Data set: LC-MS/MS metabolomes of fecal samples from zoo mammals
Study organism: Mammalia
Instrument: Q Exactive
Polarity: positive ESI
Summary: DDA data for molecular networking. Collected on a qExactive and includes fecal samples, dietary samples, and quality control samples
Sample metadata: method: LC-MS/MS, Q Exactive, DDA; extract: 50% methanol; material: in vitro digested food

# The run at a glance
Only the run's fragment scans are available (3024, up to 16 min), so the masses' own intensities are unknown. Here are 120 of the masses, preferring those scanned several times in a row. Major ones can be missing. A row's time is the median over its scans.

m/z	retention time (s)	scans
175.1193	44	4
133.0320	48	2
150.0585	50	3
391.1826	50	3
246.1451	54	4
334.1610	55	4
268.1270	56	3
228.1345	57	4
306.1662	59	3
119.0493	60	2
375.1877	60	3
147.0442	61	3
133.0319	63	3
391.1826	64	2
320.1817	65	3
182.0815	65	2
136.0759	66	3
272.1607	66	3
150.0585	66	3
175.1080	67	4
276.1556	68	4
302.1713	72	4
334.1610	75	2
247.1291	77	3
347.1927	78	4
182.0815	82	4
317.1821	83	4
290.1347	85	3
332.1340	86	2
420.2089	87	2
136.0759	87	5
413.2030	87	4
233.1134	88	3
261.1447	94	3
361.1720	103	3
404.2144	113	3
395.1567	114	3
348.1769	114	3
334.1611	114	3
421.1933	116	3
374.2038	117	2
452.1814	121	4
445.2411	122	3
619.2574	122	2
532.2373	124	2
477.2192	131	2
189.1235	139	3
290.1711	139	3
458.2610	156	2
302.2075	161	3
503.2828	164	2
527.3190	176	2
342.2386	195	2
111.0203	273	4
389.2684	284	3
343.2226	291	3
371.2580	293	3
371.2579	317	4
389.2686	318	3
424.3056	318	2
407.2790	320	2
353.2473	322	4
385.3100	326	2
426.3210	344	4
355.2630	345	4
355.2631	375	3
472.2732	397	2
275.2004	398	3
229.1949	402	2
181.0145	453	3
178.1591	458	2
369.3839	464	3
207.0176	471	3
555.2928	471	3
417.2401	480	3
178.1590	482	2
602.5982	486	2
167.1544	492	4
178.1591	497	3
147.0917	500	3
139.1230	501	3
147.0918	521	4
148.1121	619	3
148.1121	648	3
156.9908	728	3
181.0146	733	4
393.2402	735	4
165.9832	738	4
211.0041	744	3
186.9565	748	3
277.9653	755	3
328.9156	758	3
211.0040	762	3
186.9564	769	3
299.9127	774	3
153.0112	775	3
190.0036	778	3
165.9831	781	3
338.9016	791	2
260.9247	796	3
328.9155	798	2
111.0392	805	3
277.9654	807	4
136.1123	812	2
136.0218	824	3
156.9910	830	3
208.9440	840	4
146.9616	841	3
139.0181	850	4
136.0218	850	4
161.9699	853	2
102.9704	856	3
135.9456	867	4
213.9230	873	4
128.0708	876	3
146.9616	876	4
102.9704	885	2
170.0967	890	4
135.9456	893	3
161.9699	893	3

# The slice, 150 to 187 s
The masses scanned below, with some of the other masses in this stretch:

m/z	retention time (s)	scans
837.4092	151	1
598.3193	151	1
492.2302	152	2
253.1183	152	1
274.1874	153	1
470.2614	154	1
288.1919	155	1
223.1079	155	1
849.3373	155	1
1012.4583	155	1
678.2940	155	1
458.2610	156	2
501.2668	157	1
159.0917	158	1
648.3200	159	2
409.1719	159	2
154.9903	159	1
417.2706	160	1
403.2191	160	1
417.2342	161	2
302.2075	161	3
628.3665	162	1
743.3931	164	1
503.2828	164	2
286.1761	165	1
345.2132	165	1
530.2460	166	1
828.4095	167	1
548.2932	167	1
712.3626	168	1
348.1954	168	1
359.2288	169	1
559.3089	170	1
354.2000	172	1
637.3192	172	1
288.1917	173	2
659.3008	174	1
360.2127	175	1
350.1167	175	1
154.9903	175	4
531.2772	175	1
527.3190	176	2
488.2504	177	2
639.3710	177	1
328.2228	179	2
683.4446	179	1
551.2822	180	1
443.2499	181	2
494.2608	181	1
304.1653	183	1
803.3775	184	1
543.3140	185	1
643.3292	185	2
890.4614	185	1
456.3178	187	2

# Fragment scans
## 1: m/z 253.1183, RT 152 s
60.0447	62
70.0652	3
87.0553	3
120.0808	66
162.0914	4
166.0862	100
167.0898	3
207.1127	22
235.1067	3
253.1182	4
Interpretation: Neutral losses: CH2O2 (formic acid (or H2O + CO)) to 207.1127, C3H5NO2 (a serine residue) to 166.0862. Diagnostic: 120.0808 phenylalanine immonium. Putatively Ser-phe (C12H16N2O4, [M+H]+): NC(CO)C(=O)NC(Cc1ccccc1)C(=O)O. (Organic acids and derivatives > Carboxylic acids and derivatives)

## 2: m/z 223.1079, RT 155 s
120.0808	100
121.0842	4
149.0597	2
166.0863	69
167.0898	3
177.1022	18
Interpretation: Characteristic ions: 120.0808 phenylalanine immonium. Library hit: Glycyl-L-phenylalanine; C11H14N2O3; [M+H]+; c1(CC(NC(=O)CN)C(=O)O)ccccc1. (Carboxylic acids and derivatives)

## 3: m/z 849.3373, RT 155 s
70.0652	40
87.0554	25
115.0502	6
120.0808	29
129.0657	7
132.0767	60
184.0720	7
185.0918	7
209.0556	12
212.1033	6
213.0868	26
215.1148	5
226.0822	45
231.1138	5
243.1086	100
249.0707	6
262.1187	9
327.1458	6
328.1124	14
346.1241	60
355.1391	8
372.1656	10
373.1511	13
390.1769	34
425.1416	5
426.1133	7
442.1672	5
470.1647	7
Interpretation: By mass alone: 129.0657 C5H9N2O2+, 120.0808 C8H10N+, 115.0502 C4H7N2O2+, 87.0554 C3H7N2O+, 70.0652 C4H8N+. No confident formula. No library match.

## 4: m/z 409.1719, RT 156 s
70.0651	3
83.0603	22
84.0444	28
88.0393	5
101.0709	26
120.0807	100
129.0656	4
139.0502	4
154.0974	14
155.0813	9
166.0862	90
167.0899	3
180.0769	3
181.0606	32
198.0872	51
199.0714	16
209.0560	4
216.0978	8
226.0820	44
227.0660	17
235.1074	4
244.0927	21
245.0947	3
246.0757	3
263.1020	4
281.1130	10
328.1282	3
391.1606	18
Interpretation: Neutral losses: H2O to 391.1606. Fragment formulas: 226.0820 C9H12N3O4+, 198.0872 C8H12N3O3+, 166.0862 C9H12NO2+, 120.0807 C8H10N+. Tentatively Gln-Asp-Phe, NC(=O)CCC(N)C(=O)NC(CC(=O)O)C(=O)NC(Cc1ccccc1)C(=O)O or a related isomer (C18H24N4O7, [M+H]+). Class: Polypeptides.

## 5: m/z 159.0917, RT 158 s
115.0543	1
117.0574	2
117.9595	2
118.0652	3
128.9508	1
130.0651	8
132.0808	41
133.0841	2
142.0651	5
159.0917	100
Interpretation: Fragment formulas: 132.0808 C9H10N+, 130.0651 C9H8N+. Composition C10H11N2+; not identified further. Possibly formed in the source.

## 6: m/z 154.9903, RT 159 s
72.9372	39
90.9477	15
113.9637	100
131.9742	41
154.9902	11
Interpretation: Likely inorganic or metal-containing ion.

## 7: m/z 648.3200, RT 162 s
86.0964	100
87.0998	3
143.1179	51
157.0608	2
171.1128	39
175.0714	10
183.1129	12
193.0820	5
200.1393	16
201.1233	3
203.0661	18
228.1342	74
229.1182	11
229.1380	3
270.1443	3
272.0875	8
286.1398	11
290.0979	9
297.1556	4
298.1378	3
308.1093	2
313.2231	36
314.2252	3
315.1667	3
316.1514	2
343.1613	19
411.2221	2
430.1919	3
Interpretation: Fragment formulas: 228.1342 C10H18N3O3+, 171.1128 C8H15N2O2+, 143.1179 C7H15N2O+, 86.0964 C5H12N+. Likely formula C26H45N7O12 ([M+H]+, ion C26H46N7O12+). Class: Polypeptides.

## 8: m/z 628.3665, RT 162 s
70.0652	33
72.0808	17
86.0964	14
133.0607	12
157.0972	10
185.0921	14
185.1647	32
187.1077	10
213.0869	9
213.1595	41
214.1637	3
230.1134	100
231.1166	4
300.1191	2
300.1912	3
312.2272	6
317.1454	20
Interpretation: Peaks explained: 230.1134 C9H16N3O4+, 213.1595 C11H21N2O2+, 70.0652 C4H8N+. Ion formula probably C28H50N7O9+.
Ranked candidates for C28H49N7O9 [M+H]+:
- CCC(C)C(N)C(=O)NC(CO)C(=O)NC(C(=O)NC(C(=O)N1CCCC1C(=O)NC(CC(N)=O)C(=O)O)C(C)C)C(C)C (0.24)
- other (0.76)

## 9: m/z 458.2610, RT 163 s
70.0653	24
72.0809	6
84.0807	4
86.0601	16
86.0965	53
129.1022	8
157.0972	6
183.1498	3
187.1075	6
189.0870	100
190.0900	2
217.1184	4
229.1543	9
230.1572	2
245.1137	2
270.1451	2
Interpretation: Peaks explained: 189.0870 C7H13N2O4+, 86.0965 C5H12N+. Ion formula probably C20H36N5O7+.

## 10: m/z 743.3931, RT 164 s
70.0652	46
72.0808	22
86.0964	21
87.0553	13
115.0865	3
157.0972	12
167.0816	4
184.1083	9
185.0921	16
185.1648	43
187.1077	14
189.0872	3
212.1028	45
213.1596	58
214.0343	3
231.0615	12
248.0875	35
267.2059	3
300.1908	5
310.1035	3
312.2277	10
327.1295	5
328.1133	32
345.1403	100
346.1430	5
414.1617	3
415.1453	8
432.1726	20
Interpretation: Ion formula probably C32H55N8O12+. The call may need more than this one scan.

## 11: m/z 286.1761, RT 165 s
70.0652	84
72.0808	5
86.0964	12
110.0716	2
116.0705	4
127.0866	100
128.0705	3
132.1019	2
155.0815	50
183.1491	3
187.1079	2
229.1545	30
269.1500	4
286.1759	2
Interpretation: Assigned product ions: 127.0866 C6H11N2O+, 70.0652 C4H8N+. Level 3: related to the [M+H]+ ion of diprotin A, CCC(C)C(N)C(=O)N1CCCC1C(=O)NC(C(=O)O)C(C)CC, with -C4H8 (-56.0626 Da). Likely C13H23N3O4, observed as [M+H]+. The scaffold is a hypothesis.

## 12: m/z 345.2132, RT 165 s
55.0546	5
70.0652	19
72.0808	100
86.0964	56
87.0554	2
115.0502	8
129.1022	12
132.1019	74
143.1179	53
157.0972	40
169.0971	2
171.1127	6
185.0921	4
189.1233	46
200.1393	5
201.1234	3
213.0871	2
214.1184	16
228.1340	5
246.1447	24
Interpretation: Peaks explained: 189.1233 C8H17N2O3+, 157.0972 C7H13N2O2+, 143.1179 C7H15N2O+, 132.1019 C6H14NO2+, 86.0964 C5H12N+, 72.0808 C4H10N+. Likely formula C15H28N4O5 ([M+H]+, ion C15H29N4O5+).

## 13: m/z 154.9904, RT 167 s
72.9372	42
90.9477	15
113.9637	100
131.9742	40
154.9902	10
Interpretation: Likely inorganic or metal-containing ion.

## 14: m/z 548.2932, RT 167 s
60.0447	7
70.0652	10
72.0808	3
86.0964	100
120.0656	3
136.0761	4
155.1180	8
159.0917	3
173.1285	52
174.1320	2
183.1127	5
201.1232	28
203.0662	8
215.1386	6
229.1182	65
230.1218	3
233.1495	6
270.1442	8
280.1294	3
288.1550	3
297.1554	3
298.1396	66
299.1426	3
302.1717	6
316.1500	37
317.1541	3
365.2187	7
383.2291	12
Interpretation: Assigned product ions: 298.1396 C13H20N3O5+, 229.1182 C10H17N2O4+, 173.1285 C8H17N2O2+, 86.0964 C5H12N+. Likely formula C23H41N5O10 ([M+H]+, ion C23H42N5O10+).
Ranked candidates for C23H41N5O10 [M+H]+:
- CCC(C)C(N)C(=O)NC(CC(=O)O)C(=O)NC(CC(C)C)C(=O)NC(C(=O)NC(CO)C(=O)O)C(C)O (0.04)
- CCC(C)C(N)C(=O)NC(CC(=O)O)C(=O)NC(C(=O)NC(C(=O)NC(C(=O)O)C(C)O)C(C)C)C(C)O (in silico) (0.04)
- CCC(C)C(NC(=O)C(CO)NC(=O)C(CCC(=O)O)NC(=O)C(N)C(C)C)C(=O)NC(C(=O)O)C(C)O (in silico) (0.03)
- other (0.89)

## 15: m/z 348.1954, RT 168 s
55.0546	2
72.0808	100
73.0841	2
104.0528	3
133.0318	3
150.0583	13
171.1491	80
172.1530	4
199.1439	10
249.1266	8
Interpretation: Assigned ions: 199.1439 C10H19N2O2+, 171.1491 C9H19N2O+, 150.0583 C5H12NO2S+, 72.0808 C4H10N+. Tentatively Val-Val-Met, CSCCC(NC(=O)C(NC(=O)C(N)C(C)C)C(C)C)C(=O)O or a related isomer (C15H29N3O4S, [M+H]+).

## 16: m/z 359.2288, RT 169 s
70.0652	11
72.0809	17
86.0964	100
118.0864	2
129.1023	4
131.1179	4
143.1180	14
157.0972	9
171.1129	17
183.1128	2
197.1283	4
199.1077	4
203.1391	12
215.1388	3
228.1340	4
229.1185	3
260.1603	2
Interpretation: Assigned product ions: 171.1129 C8H15N2O2+, 86.0964 C5H12N+, 72.0809 C4H10N+. Likely formula C16H30N4O5 ([M+H]+, ion C16H31N4O5+).

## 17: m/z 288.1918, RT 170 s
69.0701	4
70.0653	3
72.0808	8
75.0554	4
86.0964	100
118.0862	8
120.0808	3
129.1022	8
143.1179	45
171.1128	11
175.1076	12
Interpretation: Assigned product ions: 143.1179 C7H15N2O+, 86.0964 C5H12N+. Tentatively Ile-Gly-Val, CCC(C)C(N)C(=O)NCC(=O)NC(C(=O)O)C(C)C or a related isomer (C13H25N3O4, [M+H]+). Class: Polypeptides.

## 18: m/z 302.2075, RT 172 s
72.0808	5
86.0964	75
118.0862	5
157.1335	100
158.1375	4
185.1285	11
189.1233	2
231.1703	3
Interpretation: Peaks explained: 185.1285 C9H17N2O2+, 157.1335 C8H17N2O+, 118.0862 C5H12NO2+, 86.0964 C5H12N+, 72.0808 C4H10N+. Tentatively Ala-Ile-Val, CCC(C)C(NC(=O)C(C)N)C(=O)NC(C(=O)O)C(C)C or a related isomer (C14H27N3O4, [M+H]+).

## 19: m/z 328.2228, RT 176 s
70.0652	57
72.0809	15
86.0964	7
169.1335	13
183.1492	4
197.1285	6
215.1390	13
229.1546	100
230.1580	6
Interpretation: Assigned product ions: 229.1546 C11H21N2O3+, 70.0652 C4H8N+. Tentatively Diprotin B, CC(C)CC(NC(=O)C1CCCN1C(=O)C(N)C(C)C)C(=O)O or a related isomer (C16H29N3O4, [M+H]+). Class: Carboxylic acids and derivatives.
Ranked candidates for C16H29N3O4 [M+H]+:
- Diprotin B, CC(C)CC(NC(=O)C1CCCN1C(=O)C(N)C(C)C)C(=O)O (0.30)
- CCC(C)C(NC(=O)C1CCCN1C(=O)C(N)C(C)C)C(=O)O (0.11)
- other (0.59)

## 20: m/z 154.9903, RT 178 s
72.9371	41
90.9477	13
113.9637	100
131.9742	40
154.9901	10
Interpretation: Likely inorganic or metal-containing ion.

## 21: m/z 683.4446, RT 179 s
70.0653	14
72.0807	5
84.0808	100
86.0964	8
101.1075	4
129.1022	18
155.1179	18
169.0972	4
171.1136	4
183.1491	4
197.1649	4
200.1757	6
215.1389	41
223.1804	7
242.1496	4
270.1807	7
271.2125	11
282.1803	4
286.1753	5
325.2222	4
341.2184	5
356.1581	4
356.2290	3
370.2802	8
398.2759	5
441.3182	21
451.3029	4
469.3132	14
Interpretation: Fragments: 469.3132 C22H41N6O5+, 215.1389 C10H19N2O3+, 155.1179 C8H15N2O+, 129.1022 C6H13N2O+, 84.0808 C5H10N+, 70.0653 C4H8N+. Likely formula C32H58N8O8 ([M+H]+, ion C32H59N8O8+).
Ranked candidates for C32H58N8O8 [M+H]+:
- CCC(C)C(NC(=O)C(N)CCCCNC(=O)CNC(=O)CN)C(=O)NC(CC(C)C)C(=O)N1CCCC1C(=O)NC(C(=O)O)C(C)C (in silico) (0.11)
- other (0.89)

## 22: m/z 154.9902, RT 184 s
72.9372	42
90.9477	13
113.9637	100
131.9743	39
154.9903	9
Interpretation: Likely inorganic or metal-containing ion.

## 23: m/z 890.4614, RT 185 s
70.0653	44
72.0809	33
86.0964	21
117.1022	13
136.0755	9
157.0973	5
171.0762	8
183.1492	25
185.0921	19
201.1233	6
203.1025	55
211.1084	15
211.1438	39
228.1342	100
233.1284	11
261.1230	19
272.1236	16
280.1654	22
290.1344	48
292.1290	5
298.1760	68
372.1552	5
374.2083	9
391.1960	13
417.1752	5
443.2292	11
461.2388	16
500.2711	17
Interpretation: By mass alone: 136.0755 C8H10NO+, 117.1022 C5H13N2O+, 86.0964 C5H12N+, 72.0809 C4H10N+, 70.0653 C4H8N+. No confident formula. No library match.

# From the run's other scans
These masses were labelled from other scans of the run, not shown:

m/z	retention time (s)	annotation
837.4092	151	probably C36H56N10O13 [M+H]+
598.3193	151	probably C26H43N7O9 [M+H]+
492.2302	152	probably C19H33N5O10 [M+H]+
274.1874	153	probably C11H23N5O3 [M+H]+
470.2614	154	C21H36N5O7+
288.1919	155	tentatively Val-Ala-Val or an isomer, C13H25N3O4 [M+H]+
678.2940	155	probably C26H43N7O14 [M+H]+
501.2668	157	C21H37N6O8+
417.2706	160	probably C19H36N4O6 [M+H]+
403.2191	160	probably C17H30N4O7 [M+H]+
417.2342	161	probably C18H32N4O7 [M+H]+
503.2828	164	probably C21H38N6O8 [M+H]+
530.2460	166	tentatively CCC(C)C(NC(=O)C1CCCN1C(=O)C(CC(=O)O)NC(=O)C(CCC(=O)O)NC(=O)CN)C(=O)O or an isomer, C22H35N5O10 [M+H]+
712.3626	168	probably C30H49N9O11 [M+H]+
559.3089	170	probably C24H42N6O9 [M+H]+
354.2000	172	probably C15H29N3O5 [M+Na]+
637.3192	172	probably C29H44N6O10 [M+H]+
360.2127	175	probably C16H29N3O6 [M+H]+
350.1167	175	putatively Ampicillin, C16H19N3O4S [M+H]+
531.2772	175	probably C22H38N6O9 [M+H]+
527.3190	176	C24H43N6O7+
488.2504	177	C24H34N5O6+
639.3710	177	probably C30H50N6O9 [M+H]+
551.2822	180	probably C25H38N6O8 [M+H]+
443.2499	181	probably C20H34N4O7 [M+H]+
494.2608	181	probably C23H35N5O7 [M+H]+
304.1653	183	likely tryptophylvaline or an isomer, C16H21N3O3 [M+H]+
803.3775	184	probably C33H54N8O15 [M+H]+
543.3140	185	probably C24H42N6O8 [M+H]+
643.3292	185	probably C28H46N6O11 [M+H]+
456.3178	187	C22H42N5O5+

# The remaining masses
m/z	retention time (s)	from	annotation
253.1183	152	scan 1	putatively Ser-phe, C12H16N2O4 [M+H]+
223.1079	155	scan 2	putatively Glycyl-L-phenylalanine, C11H14N2O3 [M+H]+
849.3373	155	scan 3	no label
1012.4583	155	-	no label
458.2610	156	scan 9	tentatively C20H36N5O7+
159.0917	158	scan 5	C10H11N2+
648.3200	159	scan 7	probably C26H45N7O12 [M+H]+
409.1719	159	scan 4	tentatively Gln-Asp-Phe or an isomer, C18H24N4O7 [M+H]+
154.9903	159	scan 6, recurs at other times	probably an inorganic or metal-containing ion (perhaps background, or a peak's tail)
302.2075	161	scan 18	tentatively Ala-Ile-Val or an isomer, C14H27N3O4 [M+H]+
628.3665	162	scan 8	tentatively C28H50N7O9+
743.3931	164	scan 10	tentatively C32H55N8O12+
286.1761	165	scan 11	probably C13H23N3O4 [M+H]+
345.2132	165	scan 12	probably C15H28N4O5 [M+H]+
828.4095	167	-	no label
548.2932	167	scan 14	probably C23H41N5O10 [M+H]+
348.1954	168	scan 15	tentatively Val-Val-Met or an isomer, C15H29N3O4S [M+H]+
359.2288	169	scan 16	probably C16H30N4O5 [M+H]+
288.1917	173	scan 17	tentatively Ile-Gly-Val or an isomer, C13H25N3O4 [M+H]+
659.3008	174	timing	probably [M+Na]+ of the molecule that gives 637.3192 (C29H44N6O10)
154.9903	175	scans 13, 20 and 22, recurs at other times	probably an inorganic or metal-containing ion (perhaps background, or a peak's tail)
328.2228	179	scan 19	tentatively Diprotin B or an isomer, C16H29N3O4 [M+H]+
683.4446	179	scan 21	probably C32H58N8O8 [M+H]+
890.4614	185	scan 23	no label

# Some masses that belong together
- At 172 s, 2 masses probably come from one molecule, C29H44N6O10: 637.3192 [M+H]+ and 659.3008 [M+Na]+.